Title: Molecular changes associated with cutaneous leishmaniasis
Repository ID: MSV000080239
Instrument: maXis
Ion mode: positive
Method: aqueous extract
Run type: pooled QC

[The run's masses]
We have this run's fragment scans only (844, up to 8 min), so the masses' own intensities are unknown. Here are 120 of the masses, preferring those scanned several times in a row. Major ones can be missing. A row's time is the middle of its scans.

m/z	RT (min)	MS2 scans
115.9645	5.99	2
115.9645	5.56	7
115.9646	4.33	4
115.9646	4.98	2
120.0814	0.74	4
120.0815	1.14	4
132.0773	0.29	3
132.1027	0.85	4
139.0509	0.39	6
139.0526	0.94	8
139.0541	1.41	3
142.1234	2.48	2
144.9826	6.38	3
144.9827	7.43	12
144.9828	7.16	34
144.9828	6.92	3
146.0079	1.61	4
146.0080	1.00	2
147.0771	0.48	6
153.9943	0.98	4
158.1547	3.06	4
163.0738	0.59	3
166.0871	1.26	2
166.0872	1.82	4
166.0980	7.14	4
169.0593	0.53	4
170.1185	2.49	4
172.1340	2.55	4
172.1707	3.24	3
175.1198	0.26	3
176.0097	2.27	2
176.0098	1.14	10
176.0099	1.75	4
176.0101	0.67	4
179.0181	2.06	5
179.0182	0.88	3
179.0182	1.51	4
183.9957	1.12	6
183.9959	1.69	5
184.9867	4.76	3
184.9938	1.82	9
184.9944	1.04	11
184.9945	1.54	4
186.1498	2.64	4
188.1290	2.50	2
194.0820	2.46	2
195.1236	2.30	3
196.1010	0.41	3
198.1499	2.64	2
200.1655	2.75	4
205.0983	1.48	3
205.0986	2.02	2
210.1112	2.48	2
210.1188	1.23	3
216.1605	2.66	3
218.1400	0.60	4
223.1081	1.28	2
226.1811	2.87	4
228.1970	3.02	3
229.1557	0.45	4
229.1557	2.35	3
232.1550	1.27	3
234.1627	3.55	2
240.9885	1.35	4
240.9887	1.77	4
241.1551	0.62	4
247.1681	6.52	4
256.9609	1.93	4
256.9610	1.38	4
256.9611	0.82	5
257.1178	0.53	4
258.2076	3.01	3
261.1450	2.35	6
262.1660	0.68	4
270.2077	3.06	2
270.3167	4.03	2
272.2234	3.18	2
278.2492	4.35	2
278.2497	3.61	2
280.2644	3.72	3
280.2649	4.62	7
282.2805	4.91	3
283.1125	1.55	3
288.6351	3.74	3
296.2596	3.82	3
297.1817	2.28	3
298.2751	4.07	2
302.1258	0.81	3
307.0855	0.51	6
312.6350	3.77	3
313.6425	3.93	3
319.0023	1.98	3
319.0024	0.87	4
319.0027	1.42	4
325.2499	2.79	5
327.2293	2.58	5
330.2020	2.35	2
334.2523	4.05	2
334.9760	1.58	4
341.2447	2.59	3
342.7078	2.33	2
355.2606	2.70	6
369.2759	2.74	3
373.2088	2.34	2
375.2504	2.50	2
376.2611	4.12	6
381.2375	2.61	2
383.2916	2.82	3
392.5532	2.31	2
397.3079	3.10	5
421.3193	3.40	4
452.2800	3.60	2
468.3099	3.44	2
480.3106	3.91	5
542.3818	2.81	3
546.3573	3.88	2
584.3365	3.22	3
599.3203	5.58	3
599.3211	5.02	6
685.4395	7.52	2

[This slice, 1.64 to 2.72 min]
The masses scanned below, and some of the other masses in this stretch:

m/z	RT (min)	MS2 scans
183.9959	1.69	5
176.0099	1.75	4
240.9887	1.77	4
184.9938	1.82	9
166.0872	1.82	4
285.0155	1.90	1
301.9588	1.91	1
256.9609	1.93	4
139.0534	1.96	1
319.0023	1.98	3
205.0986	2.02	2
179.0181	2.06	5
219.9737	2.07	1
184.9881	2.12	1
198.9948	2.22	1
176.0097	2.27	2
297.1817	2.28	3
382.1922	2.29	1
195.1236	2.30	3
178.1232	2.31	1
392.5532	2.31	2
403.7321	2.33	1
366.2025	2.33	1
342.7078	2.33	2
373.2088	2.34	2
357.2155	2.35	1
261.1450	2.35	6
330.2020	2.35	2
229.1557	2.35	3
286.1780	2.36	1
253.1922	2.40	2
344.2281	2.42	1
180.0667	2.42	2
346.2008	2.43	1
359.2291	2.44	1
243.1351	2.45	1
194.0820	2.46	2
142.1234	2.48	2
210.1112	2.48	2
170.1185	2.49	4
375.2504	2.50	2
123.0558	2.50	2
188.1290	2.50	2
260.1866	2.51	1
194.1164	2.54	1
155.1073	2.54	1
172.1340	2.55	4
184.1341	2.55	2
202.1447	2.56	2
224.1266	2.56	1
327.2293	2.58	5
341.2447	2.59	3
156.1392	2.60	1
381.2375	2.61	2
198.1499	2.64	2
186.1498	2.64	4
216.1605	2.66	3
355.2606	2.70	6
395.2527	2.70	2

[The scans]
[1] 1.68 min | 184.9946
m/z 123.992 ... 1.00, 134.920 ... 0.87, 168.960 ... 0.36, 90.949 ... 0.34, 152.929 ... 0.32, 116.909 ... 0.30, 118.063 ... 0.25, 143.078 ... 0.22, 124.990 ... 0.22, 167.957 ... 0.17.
Likely inorganic or metal-containing ion. A better scan would help confirm this.

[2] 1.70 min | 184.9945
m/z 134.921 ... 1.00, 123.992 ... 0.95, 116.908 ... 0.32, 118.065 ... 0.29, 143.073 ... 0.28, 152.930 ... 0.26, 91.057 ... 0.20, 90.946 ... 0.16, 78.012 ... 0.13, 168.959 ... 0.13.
Likely inorganic or metal-containing ion. A better scan would help confirm this.

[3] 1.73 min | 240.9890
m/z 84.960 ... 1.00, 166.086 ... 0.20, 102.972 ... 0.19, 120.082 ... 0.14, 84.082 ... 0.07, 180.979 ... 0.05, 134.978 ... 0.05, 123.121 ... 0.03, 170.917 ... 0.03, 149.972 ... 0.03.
Likely inorganic or metal-containing ion.

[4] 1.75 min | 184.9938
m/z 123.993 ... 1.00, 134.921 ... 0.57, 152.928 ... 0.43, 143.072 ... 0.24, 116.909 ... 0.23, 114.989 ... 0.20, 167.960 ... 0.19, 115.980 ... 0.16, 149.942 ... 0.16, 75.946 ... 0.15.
Likely inorganic or metal-containing ion. A better scan would help confirm this.

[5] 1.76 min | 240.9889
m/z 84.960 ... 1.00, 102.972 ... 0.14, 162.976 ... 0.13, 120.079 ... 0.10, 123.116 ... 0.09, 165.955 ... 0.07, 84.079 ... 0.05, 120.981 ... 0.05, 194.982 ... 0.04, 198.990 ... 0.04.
Likely inorganic or metal-containing ion.

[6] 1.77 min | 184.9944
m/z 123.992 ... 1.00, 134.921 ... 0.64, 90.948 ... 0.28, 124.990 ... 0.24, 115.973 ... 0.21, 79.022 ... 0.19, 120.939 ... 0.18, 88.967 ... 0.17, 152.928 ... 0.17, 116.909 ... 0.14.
Likely inorganic or metal-containing ion. A better scan would help confirm this.

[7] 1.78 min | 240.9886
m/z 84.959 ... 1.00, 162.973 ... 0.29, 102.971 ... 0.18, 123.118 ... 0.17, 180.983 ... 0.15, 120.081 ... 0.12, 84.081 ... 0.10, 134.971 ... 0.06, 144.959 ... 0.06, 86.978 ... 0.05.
Likely inorganic or metal-containing ion.

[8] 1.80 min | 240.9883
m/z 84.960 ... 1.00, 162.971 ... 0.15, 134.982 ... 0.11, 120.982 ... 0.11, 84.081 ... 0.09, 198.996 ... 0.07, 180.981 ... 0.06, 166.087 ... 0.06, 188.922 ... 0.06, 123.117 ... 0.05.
Likely inorganic or metal-containing ion.

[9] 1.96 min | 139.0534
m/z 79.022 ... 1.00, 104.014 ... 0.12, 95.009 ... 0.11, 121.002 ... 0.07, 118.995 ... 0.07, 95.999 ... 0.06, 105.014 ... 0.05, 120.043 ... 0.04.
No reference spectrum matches. Ranked ion formulas (unconfirmed): C3H11N2O2S+ 0.10.

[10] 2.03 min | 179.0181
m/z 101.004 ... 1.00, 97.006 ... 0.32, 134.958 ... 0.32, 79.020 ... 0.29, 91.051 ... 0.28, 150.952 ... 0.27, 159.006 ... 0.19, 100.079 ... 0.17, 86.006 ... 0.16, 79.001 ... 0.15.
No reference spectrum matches. No confident formula.

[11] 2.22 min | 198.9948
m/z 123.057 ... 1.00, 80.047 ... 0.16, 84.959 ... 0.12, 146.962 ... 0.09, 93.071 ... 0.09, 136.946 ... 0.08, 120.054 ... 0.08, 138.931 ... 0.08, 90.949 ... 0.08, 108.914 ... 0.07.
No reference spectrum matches. No confident formula.

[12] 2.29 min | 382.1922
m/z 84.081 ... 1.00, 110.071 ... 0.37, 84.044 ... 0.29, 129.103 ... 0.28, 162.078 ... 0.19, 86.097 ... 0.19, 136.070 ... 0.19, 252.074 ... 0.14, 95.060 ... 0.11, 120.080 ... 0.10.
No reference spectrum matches. Ranked ion formulas (unconfirmed): C22H25FN3O2+ 0.22. Fragments with one fitting formula: 86.097 C5H12N+, 84.081 C5H10N+.

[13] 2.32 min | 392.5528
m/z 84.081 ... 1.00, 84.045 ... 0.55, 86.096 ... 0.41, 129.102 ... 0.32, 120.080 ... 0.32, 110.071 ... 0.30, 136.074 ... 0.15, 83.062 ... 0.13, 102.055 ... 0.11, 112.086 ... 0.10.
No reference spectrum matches. No confident formula. Fragments with one fitting formula: 102.055 C4H8NO2+, 86.096 C5H12N+, 84.081 C5H10N+, 83.062 C4H7N2+.

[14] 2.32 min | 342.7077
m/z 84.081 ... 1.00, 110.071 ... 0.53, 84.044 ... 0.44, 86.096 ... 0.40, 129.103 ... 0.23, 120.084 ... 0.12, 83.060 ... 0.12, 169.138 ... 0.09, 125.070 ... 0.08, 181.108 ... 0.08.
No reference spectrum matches. No confident formula. Fragments with one fitting formula: 86.096 C5H12N+, 84.081 C5H10N+.

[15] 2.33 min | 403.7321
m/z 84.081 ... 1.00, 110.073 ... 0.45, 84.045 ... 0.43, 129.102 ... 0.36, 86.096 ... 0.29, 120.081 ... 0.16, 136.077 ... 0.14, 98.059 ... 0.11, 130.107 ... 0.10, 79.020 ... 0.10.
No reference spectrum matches. No confident formula. Fragments with one fitting formula: 86.096 C5H12N+, 84.081 C5H10N+.

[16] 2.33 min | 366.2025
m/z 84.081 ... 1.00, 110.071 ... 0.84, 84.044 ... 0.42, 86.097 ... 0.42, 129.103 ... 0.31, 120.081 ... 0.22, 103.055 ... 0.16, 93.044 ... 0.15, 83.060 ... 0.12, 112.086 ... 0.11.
C18H28N3O5+; most likely C18H27N3O5 as [M+H]+. No structure assigned. A better scan would help confirm this.
Possible structures for C18H27N3O5 [M+H]+ (probability):
  Leu-Ser-Phe, CC(C)CC(N)C(=O)NC(CO)C(=O)NC(Cc1ccccc1)C(=O)O: 13%
  Leu-Phe-Ser, CC(C)CC(N)C(=O)NC(Cc1ccccc1)C(=O)NC(CO)C(=O)O: 3%
  something else: 84%

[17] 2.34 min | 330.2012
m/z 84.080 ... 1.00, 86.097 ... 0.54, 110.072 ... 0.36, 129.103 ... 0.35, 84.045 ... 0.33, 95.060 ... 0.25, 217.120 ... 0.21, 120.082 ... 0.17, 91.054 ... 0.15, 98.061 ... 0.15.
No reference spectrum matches. Ranked ion formulas (unconfirmed): C15H28N3O5+ 0.15. Fragments with one fitting formula: 86.097 C5H12N+, 84.080 C5H10N+.

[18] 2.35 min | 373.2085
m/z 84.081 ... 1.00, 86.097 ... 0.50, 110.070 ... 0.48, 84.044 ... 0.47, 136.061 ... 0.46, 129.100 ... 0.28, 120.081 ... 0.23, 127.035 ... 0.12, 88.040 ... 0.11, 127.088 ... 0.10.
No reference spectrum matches. No confident formula. Fragments with one fitting formula: 88.040 C3H6NO2+, 86.097 C5H12N+, 84.081 C5H10N+.

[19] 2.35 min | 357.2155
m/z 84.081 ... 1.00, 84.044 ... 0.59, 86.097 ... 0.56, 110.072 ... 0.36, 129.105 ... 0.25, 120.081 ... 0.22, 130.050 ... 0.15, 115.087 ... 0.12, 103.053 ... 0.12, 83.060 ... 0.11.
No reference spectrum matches. Ranked ion formulas (unconfirmed): C21H29N2O3+ 0.10. Fragments with one fitting formula: 115.087 C5H11N2O+, 86.097 C5H12N+, 84.081 C5H10N+.

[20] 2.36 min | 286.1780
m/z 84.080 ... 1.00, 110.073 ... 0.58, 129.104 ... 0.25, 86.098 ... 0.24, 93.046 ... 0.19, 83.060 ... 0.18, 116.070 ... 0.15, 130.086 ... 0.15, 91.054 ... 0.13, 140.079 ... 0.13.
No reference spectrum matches. No confident formula. Fragments with one fitting formula: 116.070 C5H10NO2+, 86.098 C5H12N+, 84.080 C5H10N+.

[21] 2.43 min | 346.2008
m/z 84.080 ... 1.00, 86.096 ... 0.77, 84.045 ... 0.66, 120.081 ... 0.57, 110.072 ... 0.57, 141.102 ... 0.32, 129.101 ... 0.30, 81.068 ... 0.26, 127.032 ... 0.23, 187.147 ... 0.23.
Best ion formula, uncertain: C15H28N3O6+. The call may need more than this one scan.
Possible structures for C15H27N3O6 [M+H]+ (probability):
  Val-Glu-Val, CC(C)C(N)C(=O)NC(CCC(=O)O)C(=O)NC(C(=O)O)C(C)C: 15%
  Glu-Val-Val, CC(C)C(NC(=O)C(NC(=O)C(N)CCC(=O)O)C(C)C)C(=O)O: 6%
  something else: 79%

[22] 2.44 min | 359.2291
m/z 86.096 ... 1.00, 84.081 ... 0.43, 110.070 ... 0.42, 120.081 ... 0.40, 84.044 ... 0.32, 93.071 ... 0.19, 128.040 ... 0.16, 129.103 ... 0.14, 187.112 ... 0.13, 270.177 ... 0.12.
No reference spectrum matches. Ranked ion formulas (unconfirmed): C16H31N4O5+ 0.14. Fragments with one fitting formula: 93.071 C7H9+, 86.096 C5H12N+, 84.081 C5H10N+.

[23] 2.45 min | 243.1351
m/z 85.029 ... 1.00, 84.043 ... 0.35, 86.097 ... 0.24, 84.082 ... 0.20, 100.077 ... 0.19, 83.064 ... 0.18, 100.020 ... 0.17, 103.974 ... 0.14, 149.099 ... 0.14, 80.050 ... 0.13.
Best ion formula, uncertain: C11H19N2O4+. Likely class: Carboxylic acids and derivatives.

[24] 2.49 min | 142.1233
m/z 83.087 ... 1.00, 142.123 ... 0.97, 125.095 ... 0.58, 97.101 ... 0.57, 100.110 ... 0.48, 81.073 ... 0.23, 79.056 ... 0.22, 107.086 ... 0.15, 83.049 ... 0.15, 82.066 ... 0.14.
Ion formula C8H16NO+; adduct and structure open.

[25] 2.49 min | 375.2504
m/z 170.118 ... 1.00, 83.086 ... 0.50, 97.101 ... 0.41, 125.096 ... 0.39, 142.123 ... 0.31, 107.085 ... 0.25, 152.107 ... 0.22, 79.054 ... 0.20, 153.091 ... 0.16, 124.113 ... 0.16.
Ion formula C18H35N2O6+; adduct and structure open.

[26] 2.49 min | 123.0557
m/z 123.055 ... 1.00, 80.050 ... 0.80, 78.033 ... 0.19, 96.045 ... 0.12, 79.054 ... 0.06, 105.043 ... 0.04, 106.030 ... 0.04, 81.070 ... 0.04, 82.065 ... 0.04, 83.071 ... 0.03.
Ion formula C6H7N2O+; adduct and structure open.

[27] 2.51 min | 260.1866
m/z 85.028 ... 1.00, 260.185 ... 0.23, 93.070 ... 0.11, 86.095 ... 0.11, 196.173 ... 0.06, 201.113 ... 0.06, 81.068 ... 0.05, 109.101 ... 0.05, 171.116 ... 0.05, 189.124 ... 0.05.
Ion formula C13H26NO4+; adduct and structure open. Likely class: Fatty Acyls.

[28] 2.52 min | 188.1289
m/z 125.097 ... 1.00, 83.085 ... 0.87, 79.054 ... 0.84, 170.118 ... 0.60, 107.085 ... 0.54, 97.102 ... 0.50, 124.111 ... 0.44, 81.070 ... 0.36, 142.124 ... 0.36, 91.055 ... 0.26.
C9H18NO3+; most likely C9H17NO3 as [M+H]+. No structure assigned.
Possible structures for C9H17NO3 [M+H]+ (probability):
  9-amino-9-oxononanoic acid, NC(=O)CCCCCCCC(=O)O: 19%
  something else: 81%

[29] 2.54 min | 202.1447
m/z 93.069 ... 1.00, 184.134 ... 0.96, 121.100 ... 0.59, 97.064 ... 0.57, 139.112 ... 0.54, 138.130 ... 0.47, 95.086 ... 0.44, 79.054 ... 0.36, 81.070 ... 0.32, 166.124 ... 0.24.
C10H20NO3+; most likely C10H19NO3 as [M+H]+. No structure assigned.
Possible structures for C10H19NO3 [M+H]+ (probability):
  10-amino-10-oxodecanoic acid, NC(=O)CCCCCCCCC(=O)O: 40%
  something else: 60%

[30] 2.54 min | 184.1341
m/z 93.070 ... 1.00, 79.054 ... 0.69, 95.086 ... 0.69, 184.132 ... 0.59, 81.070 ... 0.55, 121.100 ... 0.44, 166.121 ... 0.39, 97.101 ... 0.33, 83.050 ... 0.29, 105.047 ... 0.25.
Comes out with scan 29, and the two masses fit one molecule, C10H19NO3, as [M+H]+ there and [M+H-H2O]+ here. The ion is then C10H18NO2+.

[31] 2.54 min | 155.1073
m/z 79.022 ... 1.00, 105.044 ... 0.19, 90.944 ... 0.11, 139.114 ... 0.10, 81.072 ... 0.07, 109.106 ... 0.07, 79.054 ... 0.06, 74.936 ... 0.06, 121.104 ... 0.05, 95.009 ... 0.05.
Best ion formula, uncertain: C9H15O2+. Much of the strong signal is not assigned to this ion.

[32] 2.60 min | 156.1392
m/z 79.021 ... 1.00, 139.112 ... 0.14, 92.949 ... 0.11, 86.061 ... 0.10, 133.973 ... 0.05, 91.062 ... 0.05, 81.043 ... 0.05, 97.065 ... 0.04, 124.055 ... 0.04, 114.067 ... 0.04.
Best ion formula, uncertain: C9H18NO+. Much of the strong signal is not assigned to this ion.

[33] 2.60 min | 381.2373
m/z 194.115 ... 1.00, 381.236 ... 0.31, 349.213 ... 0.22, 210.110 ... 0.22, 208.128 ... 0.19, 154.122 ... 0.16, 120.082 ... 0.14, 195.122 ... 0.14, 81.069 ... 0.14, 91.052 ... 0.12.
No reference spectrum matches. Ranked ion formulas (unconfirmed): C20H33N2O5+ 0.17. Mass differences fit CH4O to 349.213.

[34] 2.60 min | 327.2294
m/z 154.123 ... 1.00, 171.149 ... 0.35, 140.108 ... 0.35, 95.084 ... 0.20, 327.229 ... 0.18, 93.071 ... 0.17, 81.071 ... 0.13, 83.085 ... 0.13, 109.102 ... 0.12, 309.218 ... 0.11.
Best ion formula, uncertain: C17H31N2O4+.

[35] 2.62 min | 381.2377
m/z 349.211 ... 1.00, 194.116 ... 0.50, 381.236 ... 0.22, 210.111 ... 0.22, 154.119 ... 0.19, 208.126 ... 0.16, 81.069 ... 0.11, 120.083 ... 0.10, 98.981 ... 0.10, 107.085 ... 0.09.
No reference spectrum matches. No confident formula. Mass differences fit CH4O to 349.211.

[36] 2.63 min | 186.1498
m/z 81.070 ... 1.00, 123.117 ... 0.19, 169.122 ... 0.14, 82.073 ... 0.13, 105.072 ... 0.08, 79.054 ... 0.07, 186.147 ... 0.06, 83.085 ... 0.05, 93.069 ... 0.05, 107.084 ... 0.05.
Ion formula C10H20NO2+; adduct and structure open.
Possible structures for C10H19NO2 [M+H]+ (probability):
  Atagabalin, CC1CC(CN)(CC(=O)O)CC1C: 26%
  something else: 74%

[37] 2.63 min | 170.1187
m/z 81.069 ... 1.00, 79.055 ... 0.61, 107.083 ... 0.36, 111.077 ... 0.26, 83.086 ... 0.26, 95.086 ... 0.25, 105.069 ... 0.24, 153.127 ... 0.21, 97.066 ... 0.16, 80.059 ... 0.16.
Comes out with scan 28, and the two masses fit one molecule, C9H17NO3, as [M+H]+ there and [M+H-H2O]+ here. That would make the ion C9H16NO2+.

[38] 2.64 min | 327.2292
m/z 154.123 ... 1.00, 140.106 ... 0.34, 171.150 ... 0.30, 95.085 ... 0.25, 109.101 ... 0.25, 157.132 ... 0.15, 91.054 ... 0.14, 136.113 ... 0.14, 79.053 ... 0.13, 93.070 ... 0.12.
Best ion formula, uncertain: C17H31N2O4+.

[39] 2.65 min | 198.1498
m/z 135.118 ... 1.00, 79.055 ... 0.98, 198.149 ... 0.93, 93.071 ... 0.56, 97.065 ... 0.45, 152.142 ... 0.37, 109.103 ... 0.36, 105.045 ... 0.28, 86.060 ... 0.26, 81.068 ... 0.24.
Ion formula C11H20NO2+; adduct and structure open.

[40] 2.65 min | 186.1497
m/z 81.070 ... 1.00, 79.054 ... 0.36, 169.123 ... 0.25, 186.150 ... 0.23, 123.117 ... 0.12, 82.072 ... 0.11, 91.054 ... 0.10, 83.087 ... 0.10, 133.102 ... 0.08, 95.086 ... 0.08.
Ion formula C10H20NO2+; adduct and structure open. A better scan would help confirm this.
Possible structures for C10H19NO2 [M+H]+ (probability):
  Atagabalin, CC1CC(CN)(CC(=O)O)CC1C: 23%
  something else: 77%

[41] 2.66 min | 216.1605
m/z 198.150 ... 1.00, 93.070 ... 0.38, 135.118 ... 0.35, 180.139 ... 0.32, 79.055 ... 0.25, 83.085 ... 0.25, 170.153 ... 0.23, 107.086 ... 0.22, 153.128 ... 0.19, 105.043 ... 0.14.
C11H22NO3+; most likely C11H21NO3 as [M+H]+. No structure assigned.
Possible structures for C11H21NO3 [M+H]+ (probability):
  11-amino-11-oxoundecanoic acid, NC(=O)CCCCCCCCCC(=O)O (in silico): 19%
  11-amino-2-oxoundecanoic acid, NCCCCCCCCCC(=O)C(=O)O: 3%
  something else: 78%

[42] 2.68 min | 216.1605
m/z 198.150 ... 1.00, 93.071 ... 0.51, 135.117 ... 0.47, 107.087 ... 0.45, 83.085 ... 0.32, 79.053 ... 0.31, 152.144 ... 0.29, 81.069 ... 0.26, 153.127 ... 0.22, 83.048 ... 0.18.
C11H22NO3+; most likely C11H21NO3 as [M+H]+. No structure assigned. A better scan would help confirm this.
Possible structures for C11H21NO3 [M+H]+ (probability):
  11-amino-11-oxoundecanoic acid, NC(=O)CCCCCCCCCC(=O)O (in silico): 17%
  11-amino-2-oxoundecanoic acid, NCCCCCCCCCC(=O)C(=O)O: 3%
  something else: 80%

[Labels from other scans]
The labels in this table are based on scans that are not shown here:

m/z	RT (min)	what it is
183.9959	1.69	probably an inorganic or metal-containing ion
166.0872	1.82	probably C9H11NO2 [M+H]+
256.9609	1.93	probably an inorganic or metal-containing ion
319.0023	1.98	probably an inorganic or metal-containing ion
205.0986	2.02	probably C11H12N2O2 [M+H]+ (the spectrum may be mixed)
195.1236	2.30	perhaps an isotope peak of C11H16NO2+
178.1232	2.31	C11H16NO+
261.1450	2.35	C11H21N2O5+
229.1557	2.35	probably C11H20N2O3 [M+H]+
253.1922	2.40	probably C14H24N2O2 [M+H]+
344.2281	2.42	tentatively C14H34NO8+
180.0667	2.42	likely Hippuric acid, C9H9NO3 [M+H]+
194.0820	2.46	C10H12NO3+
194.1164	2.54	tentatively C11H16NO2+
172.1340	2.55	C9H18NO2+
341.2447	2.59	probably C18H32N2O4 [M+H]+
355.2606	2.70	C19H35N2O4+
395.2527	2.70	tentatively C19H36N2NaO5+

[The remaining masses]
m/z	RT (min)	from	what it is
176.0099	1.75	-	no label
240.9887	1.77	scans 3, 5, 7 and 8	probably an inorganic or metal-containing ion
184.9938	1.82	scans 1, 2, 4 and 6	probably an inorganic or metal-containing ion
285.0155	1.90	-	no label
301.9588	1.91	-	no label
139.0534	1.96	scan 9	no label
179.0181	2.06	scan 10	no label
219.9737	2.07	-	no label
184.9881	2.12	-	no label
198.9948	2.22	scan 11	no label
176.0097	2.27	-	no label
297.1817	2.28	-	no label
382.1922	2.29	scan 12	no label
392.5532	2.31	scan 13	no label
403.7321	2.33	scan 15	no label
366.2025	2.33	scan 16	probably C18H27N3O5 [M+H]+
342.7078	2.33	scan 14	no label
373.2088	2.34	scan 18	no label
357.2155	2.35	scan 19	no label
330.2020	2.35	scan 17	no label
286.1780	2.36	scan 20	no label
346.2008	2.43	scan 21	tentatively C15H28N3O6+
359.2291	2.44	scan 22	no label
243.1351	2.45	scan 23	tentatively C11H19N2O4+
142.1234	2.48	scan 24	C8H16NO+
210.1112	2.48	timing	probably [M+Na]+ of the molecule that gives 188.1290 (C9H17NO3)
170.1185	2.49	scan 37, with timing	probably [M+H-H2O]+ of the molecule that gives 188.1290 (C9H17NO3)
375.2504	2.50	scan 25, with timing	probably [2M+H]+ of the molecule that gives 188.1290 (C9H17NO3)
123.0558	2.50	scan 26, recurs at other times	C6H7N2O+ (perhaps background, or a peak's tail)
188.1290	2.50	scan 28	probably C9H17NO3 [M+H]+
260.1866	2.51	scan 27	C13H26NO4+
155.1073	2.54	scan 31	tentatively C9H15O2+ (the spectrum may be mixed)
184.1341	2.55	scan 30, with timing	probably [M+H-H2O]+ of the molecule that gives 202.1447 (C10H19NO3)
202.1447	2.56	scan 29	probably C10H19NO3 [M+H]+
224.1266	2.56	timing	probably [M+Na]+ of the molecule that gives 202.1447 (C10H19NO3)
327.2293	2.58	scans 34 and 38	tentatively C17H31N2O4+
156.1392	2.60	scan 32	tentatively C9H18NO+ (the spectrum may be mixed)
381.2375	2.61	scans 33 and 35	no label
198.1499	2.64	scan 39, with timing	probably [M+H-H2O]+ of the molecule that gives 216.1605 (C11H21NO3)
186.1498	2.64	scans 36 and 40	C10H20NO2+
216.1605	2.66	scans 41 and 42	probably C11H21NO3 [M+H]+

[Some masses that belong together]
- At 2.50 min, 4 masses probably come from one molecule, C9H17NO3: 188.1290 [M+H]+, 210.1112 [M+Na]+, 170.1185 [M+H-H2O]+ and 375.2504 [2M+H]+.
- At 2.56 min, 3 masses probably come from one molecule, C10H19NO3: 202.1447 [M+H]+, 224.1266 [M+Na]+ and 184.1341 [M+H-H2O]+.
- At 2.66 min, 2 masses probably come from one molecule, C11H21NO3: 216.1605 [M+H]+ and 198.1499 [M+H-H2O]+.